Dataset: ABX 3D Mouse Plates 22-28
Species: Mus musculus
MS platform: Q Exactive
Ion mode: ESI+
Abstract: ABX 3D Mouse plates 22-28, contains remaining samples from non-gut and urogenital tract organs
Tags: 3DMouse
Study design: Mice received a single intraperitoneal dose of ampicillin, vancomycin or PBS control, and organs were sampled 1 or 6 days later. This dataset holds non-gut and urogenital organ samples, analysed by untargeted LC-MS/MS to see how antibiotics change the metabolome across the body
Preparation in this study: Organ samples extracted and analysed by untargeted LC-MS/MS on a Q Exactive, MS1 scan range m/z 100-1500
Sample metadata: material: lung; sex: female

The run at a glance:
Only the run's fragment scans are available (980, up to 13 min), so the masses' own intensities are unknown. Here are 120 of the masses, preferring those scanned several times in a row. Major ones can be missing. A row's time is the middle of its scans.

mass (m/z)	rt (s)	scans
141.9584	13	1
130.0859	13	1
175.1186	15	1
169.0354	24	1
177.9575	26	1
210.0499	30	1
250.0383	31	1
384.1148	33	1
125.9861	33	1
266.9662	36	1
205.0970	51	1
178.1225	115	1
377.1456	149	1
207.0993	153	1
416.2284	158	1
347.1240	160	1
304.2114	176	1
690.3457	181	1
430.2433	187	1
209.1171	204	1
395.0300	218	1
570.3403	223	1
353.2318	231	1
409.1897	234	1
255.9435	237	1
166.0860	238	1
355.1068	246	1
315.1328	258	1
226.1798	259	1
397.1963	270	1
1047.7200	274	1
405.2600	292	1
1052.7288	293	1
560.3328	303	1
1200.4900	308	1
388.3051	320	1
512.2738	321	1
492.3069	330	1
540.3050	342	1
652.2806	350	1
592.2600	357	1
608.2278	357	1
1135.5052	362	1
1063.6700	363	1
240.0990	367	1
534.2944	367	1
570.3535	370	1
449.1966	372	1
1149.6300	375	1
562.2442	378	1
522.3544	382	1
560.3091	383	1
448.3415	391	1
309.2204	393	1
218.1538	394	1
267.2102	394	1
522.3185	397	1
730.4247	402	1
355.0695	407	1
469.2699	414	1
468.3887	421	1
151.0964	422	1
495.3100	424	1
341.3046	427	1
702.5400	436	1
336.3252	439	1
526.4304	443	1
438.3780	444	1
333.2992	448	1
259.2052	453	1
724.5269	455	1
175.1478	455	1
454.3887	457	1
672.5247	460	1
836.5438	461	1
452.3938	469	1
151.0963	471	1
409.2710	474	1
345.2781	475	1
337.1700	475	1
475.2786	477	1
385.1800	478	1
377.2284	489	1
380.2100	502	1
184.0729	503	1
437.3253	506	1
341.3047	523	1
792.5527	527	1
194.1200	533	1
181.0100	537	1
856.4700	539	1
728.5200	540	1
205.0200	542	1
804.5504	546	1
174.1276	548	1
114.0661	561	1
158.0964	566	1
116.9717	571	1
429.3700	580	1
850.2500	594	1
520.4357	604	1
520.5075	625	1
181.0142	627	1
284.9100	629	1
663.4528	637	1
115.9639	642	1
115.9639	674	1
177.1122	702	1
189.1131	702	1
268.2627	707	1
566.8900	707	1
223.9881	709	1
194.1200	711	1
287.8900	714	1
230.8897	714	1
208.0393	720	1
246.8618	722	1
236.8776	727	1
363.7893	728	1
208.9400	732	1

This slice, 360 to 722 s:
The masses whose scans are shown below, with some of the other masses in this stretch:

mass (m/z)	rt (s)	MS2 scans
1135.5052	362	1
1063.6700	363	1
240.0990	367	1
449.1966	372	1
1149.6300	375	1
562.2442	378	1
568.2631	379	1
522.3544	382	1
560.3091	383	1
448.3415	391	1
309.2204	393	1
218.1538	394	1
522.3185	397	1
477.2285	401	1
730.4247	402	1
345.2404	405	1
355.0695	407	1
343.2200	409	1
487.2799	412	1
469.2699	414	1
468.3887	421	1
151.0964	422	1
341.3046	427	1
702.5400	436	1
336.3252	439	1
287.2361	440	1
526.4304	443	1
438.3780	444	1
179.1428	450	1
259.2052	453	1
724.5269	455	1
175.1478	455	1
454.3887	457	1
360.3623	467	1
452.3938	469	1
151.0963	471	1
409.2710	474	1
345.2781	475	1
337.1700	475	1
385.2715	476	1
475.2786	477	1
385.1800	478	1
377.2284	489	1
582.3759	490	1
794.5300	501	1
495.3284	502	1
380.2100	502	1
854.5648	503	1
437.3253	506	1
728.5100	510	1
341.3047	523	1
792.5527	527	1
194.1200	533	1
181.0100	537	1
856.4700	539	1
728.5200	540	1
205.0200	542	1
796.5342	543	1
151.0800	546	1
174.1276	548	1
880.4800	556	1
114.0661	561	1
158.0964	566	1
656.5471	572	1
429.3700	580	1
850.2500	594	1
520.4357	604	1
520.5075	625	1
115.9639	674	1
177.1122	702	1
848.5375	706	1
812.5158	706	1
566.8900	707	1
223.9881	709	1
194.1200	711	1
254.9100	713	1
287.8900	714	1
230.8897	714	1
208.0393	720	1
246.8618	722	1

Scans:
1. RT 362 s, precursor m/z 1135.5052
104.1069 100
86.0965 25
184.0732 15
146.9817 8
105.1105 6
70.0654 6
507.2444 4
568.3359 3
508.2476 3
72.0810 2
By mass alone: 104.1069 C5H14NO+, 86.0965 C5H12N+, 70.0654 C4H8N+. Commonly read as 104.1069 (choline), though other structures fit. No confident formula. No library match.

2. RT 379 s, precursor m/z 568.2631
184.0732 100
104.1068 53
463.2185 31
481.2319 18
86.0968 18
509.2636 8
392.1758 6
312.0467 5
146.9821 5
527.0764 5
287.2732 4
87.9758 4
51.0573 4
Best ion formula, uncertain: C26H44NNaO9P+. This ion alone may not settle the call. Confidence 0.63.
Annotated peaks:
- 509.2636 = C25H43NaO7P+ loss of CHNO2
- 481.2319 = C23H39NaO7P+ loss of C3H5NO2
- 287.2732 = C21H35+
- 146.9821 = C2H5NaO4P+
- 104.1068 = C5H14NO+
- 86.0968 = C5H12N+

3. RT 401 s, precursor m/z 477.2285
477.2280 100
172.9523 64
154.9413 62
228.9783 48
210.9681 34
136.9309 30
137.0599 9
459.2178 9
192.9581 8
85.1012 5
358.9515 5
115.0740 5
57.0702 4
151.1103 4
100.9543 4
Neutral losses: H2O to 459.2178. By mass alone: 137.0599 C8H9O2+, 85.1012 C6H13+, 57.0702 C4H9+. No confident formula. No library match.

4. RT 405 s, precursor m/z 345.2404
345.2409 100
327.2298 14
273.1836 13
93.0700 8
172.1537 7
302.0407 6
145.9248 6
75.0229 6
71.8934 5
The ion is C22H33O3+. A better scan would help confirm this.

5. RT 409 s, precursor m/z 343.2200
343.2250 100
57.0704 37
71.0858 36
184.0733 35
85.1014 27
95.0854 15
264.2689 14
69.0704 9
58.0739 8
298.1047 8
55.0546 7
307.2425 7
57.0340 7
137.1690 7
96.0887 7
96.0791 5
Neutral losses: HCl to 307.2425. By mass alone: 95.0854 C7H11+, 85.1014 C6H13+, 71.0858 C5H11+, 69.0704 C5H9+, 57.0704 C4H9+, 57.0340 C3H5O+, 55.0546 C4H7+. Ranked ion formulas (unconfirmed): C15H32N2NaO5+ 0.09. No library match.

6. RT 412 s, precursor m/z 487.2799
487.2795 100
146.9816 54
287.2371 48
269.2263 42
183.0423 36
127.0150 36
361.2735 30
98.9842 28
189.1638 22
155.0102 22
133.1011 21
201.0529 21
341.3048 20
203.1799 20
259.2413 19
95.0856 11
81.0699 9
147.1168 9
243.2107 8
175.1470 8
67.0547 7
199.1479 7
Likely formula C25H43O7P ([M+H]+, ion C25H44O7P+). A better scan would help confirm this. Confidence 0.72.
Annotated peaks:
- 487.2795 = precursor
- 361.2735 = C23H37O3+ loss of C2H7O4P
- 341.3048 = C21H41O3+ loss of C4H3O4P
- 287.2371 = C20H31O+
- 269.2263 = C20H29+
- 259.2413 = C19H31+
- 243.2107 = C18H27+
- 203.1799 = C15H23+
- 201.0529 = C5H14O6P+
- 199.1479 = C15H19+
- 189.1638 = C14H21+
- 183.0423 = C5H12O5P+
- 175.1470 = C13H19+
- 155.0102 = C3H8O5P+
- 147.1168 = C11H15+
- 133.1011 = C10H13+
- 127.0150 = C2H8O4P+
- 98.9842 = H4O4P+
- 95.0856 = C7H11+
- 81.0699 = C6H9+
- 67.0547 = C5H7+
Possible structures for C25H43O7P [M+H]+ (probability):
- CCCCCC=CCC=CCC=CCC=CCCCC(=O)OCC(O)COP(=O)(O)OCC (in silico) (0.12)
- CCCCCC=CCC=CCC=CCC=CCCCC(=O)OC(CO)COP(=O)(O)OCC (in silico) (0.03)
- none of these (0.85)

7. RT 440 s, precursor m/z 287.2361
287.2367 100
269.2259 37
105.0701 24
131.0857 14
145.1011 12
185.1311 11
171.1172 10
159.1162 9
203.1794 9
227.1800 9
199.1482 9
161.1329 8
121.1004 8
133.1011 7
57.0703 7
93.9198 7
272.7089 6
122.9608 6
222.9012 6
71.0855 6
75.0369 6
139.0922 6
Tentatively the lipid FA 20:4 (C20H32O2, [M+H-H2O]+). Confidence 0.65.
Annotated peaks:
- 287.2367 = precursor
- 269.2259 = C20H29+ loss of H2O
- 227.1800 = C17H23+ loss of C3H8O
- 203.1794 = C15H23+ loss of C5H8O
- 199.1482 = C15H19+ loss of C5H12O
- 171.1172 = C13H15+ loss of C7H16O
- 161.1329 = C12H17+ loss of C8H14O
- 159.1162 = C12H15+ loss of C8H16O
- 145.1011 = C11H13+ loss of C9H18O
- 133.1011 = C10H13+ loss of C10H18O
- 131.0857 = C10H11+ loss of C10H20O
- 121.1004 = C9H13+ loss of C11H18O
- 105.0701 = C8H9+ loss of C12H22O
- 71.0855 = C5H11+
- 57.0703 = C4H9+

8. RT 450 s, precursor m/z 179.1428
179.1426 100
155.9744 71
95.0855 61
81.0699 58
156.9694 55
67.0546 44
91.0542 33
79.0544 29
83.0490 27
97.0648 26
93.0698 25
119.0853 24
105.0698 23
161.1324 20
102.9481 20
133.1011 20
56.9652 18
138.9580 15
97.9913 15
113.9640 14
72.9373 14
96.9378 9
The ion is C12H19O+. May be an in-source fragment. Confidence 1.00.
Annotated peaks:
- 179.1426 = precursor
- 161.1324 = C12H17+ loss of H2O
- 133.1011 = C10H13+ loss of C2H6O
- 119.0853 = C9H11+ loss of C3H8O
- 105.0698 = C8H9+ loss of C4H10O
- 97.0648 = C6H9O+ loss of C6H10
- 95.0855 = C7H11+ loss of C5H8O
- 93.0698 = C7H9+ loss of C5H10O
- 91.0542 = C7H7+ loss of C5H12O
- 83.0490 = C5H7O+ loss of C7H12
- 81.0699 = C6H9+ loss of C6H10O
- 79.0544 = C6H7+ loss of C6H12O
- 67.0546 = C5H7+ loss of C7H12O

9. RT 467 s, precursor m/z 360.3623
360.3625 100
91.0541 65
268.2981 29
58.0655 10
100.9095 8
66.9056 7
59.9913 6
The ion is C25H46N+. Confidence 0.96. Likely class: Benzene and substituted derivatives. A better scan would help confirm this.
Annotated peaks:
- 360.3625 = precursor
- 91.0541 = C7H7+
- 58.0655 = C3H8N+

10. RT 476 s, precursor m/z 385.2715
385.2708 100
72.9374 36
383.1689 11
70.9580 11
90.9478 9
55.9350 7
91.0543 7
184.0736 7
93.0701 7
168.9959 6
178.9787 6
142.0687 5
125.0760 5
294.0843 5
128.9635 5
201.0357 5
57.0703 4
By mass alone: 93.0701 C7H9+, 91.0543 C7H7+, 57.0703 C4H9+. Commonly read as 91.0543 (benzyl or tropylium), though other structures fit. No confident formula. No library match.

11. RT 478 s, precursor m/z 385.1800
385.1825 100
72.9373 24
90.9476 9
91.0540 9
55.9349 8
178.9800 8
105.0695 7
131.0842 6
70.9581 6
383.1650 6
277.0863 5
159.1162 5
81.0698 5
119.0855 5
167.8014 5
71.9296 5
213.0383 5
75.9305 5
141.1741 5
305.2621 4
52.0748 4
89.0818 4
By mass alone: 159.1162 C12H15+, 119.0855 C9H11+, 105.0695 C8H9+, 91.0540 C7H7+, 81.0698 C6H9+. Commonly read as 91.0540 (benzyl or tropylium), though other structures fit. No confident formula. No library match.

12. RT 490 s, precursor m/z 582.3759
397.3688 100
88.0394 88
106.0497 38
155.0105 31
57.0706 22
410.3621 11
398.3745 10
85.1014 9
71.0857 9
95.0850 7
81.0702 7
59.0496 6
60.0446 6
Tentatively the lipid LPS 22:0 (C28H56NO9P, [M+H]+). Confidence 0.61.
Annotated peaks:
- 410.3621 = C25H48NO3+ loss of C3H9O6P
- 397.3688 = C25H49O3+ loss of C3H8NO6P
- 155.0105 = C3H8O5P+
- 106.0497 = C3H8NO3+
- 95.0850 = C7H11+
- 88.0394 = C3H6NO2+
- 85.1014 = C6H13+
- 81.0702 = C6H9+
- 71.0857 = C5H11+
- 60.0446 = C2H6NO+
- 59.0496 = C3H7O+
- 57.0706 = C4H9+

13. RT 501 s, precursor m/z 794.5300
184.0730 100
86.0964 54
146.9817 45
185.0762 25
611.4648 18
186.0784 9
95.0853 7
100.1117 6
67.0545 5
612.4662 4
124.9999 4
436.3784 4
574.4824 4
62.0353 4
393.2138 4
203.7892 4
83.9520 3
Best ion formula, uncertain: C42H78NNaO9P+. Confidence 0.73.
Annotated peaks:
- 146.9817 = C2H5NaO4P+
- 100.1117 = C6H14N+
- 95.0853 = C7H11+
- 86.0964 = C5H12N+
- 67.0545 = C5H7+

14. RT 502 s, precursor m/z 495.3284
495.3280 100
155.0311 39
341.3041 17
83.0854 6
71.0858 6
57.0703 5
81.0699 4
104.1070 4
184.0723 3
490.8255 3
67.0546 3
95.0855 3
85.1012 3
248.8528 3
Best ion formula, uncertain: C24H43N6O5+. This spectrum alone may not be enough to confirm it. Confidence 0.73.
Annotated peaks:
- 495.3280 = precursor
- 104.1070 = C5H14NO+
- 95.0855 = C7H11+
- 85.1012 = C6H13+
- 83.0854 = C6H11+
- 81.0699 = C6H9+
- 71.0858 = C5H11+
- 67.0546 = C5H7+
- 57.0703 = C4H9+

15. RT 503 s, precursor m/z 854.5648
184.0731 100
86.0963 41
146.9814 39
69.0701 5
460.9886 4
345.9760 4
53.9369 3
Best ion formula, uncertain: C48H82NNaO8P+. Confidence 0.81.
Annotated peaks:
- 146.9814 = C2H5NaO4P+
- 86.0963 = C5H12N+
- 69.0701 = C5H9+

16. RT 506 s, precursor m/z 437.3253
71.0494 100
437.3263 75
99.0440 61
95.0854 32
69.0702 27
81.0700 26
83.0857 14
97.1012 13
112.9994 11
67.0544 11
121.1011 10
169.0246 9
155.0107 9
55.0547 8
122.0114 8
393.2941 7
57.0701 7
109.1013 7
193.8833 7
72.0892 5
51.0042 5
Best ion formula, uncertain: C26H45O5+. Confidence 0.88.
Annotated peaks:
- 437.3263 = precursor
- 121.1011 = C9H13+
- 109.1013 = C8H13+
- 99.0440 = C5H7O2+
- 97.1012 = C7H13+
- 95.0854 = C7H11+
- 83.0857 = C6H11+
- 81.0700 = C6H9+
- 71.0494 = C4H7O+
- 69.0702 = C5H9+
- 67.0544 = C5H7+
- 57.0701 = C4H9+
- 55.0547 = C4H7+

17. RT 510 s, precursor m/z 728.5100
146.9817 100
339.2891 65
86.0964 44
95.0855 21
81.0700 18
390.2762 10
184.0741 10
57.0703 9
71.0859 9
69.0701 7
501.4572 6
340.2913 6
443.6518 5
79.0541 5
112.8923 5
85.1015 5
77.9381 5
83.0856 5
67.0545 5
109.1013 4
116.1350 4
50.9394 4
By mass alone: 95.0855 C7H11+, 86.0964 C5H12N+, 81.0700 C6H9+, 79.0541 C6H7+, 71.0859 C5H11+, 69.0701 C5H9+, 57.0703 C4H9+. No confident formula. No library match.

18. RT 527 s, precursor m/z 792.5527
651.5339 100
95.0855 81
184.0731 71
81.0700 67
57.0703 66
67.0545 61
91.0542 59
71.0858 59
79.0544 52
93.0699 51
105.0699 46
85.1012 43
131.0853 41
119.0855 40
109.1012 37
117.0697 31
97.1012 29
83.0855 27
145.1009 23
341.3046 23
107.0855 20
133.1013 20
Best ion formula, uncertain: C45H79NO8P+. Confidence 0.85. Likely class: Glycerophospholipids.
Annotated peaks:
- 651.5339 = C43H71O4+ loss of C2H8NO4P
- 341.3046 = C21H41O3+
- 184.0731 = C5H15NO4P+
- 145.1009 = C11H13+
- 133.1013 = C10H13+
- 131.0853 = C10H11+
- 119.0855 = C9H11+
- 117.0697 = C9H9+
- 109.1012 = C8H13+
- 107.0855 = C8H11+
- 105.0699 = C8H9+
- 97.1012 = C7H13+
- 95.0855 = C7H11+
- 93.0699 = C7H9+
- 91.0542 = C7H7+
- 85.1012 = C6H13+
- 83.0855 = C6H11+
- 81.0700 = C6H9+
- 79.0544 = C6H7+
- 71.0858 = C5H11+
- 67.0545 = C5H7+
- 57.0703 = C4H9+

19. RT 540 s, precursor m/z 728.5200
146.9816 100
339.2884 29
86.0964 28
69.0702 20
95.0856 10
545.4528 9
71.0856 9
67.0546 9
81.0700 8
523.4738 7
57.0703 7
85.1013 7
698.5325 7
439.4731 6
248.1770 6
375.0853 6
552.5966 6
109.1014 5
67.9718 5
Likely formula C38H76NO8P ([M+Na]+, ion C38H76NNaO8P+). Confidence 0.70.
Annotated peaks:
- 545.4528 = C33H62NaO4+ loss of C5H14NO4P
- 339.2884 = C21H39O3+
- 146.9816 = C2H5NaO4P+
- 109.1014 = C8H13+
- 95.0856 = C7H11+
- 86.0964 = C5H12N+
- 85.1013 = C6H13+
- 81.0700 = C6H9+
- 71.0856 = C5H11+
- 69.0702 = C5H9+
- 67.0546 = C5H7+
- 57.0703 = C4H9+

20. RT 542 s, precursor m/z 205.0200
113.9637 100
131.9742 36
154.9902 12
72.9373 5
Likely inorganic or metal-containing ion. Confidence 0.80.

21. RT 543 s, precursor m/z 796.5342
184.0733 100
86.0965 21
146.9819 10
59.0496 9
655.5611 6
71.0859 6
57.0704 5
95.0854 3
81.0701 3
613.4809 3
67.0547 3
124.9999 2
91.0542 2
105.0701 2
By mass alone: 86.0965 C5H12N+, 71.0859 C5H11+, 59.0496 C3H7O+, 57.0704 C4H9+. No confident formula. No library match.

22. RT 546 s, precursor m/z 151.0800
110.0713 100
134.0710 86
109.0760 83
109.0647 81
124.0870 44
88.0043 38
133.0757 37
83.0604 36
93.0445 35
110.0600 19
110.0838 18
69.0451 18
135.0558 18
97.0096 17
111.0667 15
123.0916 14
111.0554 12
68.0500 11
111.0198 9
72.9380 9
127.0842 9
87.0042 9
No confident formula. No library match.

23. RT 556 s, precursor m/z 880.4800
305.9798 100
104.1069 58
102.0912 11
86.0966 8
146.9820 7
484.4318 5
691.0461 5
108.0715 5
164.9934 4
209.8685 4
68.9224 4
By mass alone: 104.1069 C5H14NO+, 102.0912 C5H12NO+, 86.0966 C5H12N+. Commonly read as 104.1069 (choline), though other structures fit. No confident formula. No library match.

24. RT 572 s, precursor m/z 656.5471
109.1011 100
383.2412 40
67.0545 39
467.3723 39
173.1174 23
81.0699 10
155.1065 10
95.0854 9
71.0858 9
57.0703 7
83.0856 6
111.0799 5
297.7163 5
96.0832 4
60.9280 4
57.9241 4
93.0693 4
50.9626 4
By mass alone: 173.1174 C9H17O3+, 155.1065 C9H15O2+, 109.1011 C8H13+, 95.0854 C7H11+, 83.0856 C6H11+, 81.0699 C6H9+, 71.0858 C5H11+, 67.0545 C5H7+, 57.0703 C4H9+. Ranked ion formulas (unconfirmed): C38H74NO7+ 0.31. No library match.

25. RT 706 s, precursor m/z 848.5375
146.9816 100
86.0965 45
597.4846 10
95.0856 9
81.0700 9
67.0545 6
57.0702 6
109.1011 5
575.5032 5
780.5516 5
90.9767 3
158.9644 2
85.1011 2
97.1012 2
By mass alone: 109.1011 C8H13+, 95.0856 C7H11+, 86.0965 C5H12N+, 81.0700 C6H9+, 67.0545 C5H7+, 57.0702 C4H9+. Commonly read as 86.0965 (leucine or isoleucine immonium), though other structures fit. No confident formula. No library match.

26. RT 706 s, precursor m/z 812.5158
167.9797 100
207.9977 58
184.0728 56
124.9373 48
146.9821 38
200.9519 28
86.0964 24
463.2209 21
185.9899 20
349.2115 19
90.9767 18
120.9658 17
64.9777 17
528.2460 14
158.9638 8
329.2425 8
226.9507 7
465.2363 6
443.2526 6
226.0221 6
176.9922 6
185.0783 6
By mass alone: 86.0964 C5H12N+. No confident formula. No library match.

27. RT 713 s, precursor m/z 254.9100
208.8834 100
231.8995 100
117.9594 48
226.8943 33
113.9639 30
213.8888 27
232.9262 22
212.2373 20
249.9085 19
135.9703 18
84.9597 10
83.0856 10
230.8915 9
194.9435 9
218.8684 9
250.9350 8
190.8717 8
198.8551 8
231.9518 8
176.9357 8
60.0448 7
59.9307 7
Likely inorganic or metal-containing ion. Confidence 0.80.

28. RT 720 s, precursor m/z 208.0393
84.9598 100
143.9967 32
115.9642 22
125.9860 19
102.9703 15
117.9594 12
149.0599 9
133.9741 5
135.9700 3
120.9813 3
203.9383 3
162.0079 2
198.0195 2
Probably not a sample metabolite as such: calcium adduct ion, CaC7H10N3O2+. Confidence 0.80.

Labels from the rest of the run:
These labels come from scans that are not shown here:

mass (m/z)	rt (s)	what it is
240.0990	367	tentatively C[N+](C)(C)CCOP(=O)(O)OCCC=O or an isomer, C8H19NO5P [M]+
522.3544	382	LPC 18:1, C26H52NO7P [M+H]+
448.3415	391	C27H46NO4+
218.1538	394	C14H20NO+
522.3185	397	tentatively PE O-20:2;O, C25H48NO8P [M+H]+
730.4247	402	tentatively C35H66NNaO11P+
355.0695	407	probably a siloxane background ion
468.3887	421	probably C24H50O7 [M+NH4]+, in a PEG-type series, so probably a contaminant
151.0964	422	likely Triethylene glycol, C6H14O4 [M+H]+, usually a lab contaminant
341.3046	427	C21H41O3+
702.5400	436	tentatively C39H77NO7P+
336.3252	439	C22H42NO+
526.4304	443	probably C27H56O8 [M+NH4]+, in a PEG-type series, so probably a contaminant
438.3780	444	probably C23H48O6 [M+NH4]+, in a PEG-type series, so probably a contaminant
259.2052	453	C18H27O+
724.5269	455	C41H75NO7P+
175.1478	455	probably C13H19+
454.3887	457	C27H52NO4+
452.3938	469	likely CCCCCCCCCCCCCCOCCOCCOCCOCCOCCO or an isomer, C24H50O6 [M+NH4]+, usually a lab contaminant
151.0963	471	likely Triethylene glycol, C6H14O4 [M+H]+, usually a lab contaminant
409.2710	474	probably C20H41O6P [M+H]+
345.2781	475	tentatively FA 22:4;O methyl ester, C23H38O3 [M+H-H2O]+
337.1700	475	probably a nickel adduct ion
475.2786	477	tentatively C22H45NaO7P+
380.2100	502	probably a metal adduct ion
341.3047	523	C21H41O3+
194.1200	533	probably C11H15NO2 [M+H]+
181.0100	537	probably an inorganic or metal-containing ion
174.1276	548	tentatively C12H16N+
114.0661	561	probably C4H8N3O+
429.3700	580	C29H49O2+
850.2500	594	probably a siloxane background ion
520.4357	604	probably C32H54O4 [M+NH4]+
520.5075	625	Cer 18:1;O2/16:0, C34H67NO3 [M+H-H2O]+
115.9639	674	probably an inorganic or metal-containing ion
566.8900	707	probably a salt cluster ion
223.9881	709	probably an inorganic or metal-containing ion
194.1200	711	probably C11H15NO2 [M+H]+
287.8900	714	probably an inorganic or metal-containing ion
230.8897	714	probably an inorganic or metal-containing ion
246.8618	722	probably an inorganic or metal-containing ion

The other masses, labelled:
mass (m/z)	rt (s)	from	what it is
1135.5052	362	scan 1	unlabelled
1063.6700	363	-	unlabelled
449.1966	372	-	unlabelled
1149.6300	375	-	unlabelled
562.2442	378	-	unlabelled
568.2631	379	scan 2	tentatively C26H44NNaO9P+
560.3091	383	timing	probably [M+K]+ of the molecule that gives 522.3544 (LPC 18:1)
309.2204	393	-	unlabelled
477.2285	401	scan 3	unlabelled
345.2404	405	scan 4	probably C22H33O3+
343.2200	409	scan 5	unlabelled
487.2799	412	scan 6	probably C25H43O7P [M+H]+
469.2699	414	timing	probably [M+H-H2O]+ of the molecule that gives 487.2799 (C25H43O7P)
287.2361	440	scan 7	tentatively FA 20:4, C20H32O2 [M+H-H2O]+
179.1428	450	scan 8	C12H19O+
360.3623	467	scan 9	probably C25H46N+
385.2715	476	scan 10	unlabelled
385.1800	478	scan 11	unlabelled
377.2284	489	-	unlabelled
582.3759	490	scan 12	tentatively LPS 22:0, C28H56NO9P [M+H]+
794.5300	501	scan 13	tentatively C42H78NNaO9P+
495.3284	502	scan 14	tentatively C24H43N6O5+
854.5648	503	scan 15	tentatively C48H82NNaO8P+
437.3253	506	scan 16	tentatively C26H45O5+
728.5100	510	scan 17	unlabelled
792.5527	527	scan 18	tentatively C45H79NO8P+
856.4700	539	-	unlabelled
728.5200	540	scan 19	probably C38H76NO8P [M+Na]+
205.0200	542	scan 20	probably an inorganic or metal-containing ion
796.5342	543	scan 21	unlabelled
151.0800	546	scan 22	unlabelled
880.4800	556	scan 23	unlabelled
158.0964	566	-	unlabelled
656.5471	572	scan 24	unlabelled
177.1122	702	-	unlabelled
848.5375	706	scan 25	unlabelled
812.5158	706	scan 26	unlabelled
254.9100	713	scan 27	probably an inorganic or metal-containing ion
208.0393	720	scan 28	probably a calcium adduct ion

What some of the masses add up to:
- At 382 s, 2 masses probably come from one molecule, LPC 18:1 (C26H52NO7P): 522.3544 [M+H]+ and 560.3091 [M+K]+.
- At 412 s, 2 masses probably come from one molecule, C25H43O7P: 487.2799 [M+H]+ and 469.2699 [M+H-H2O]+.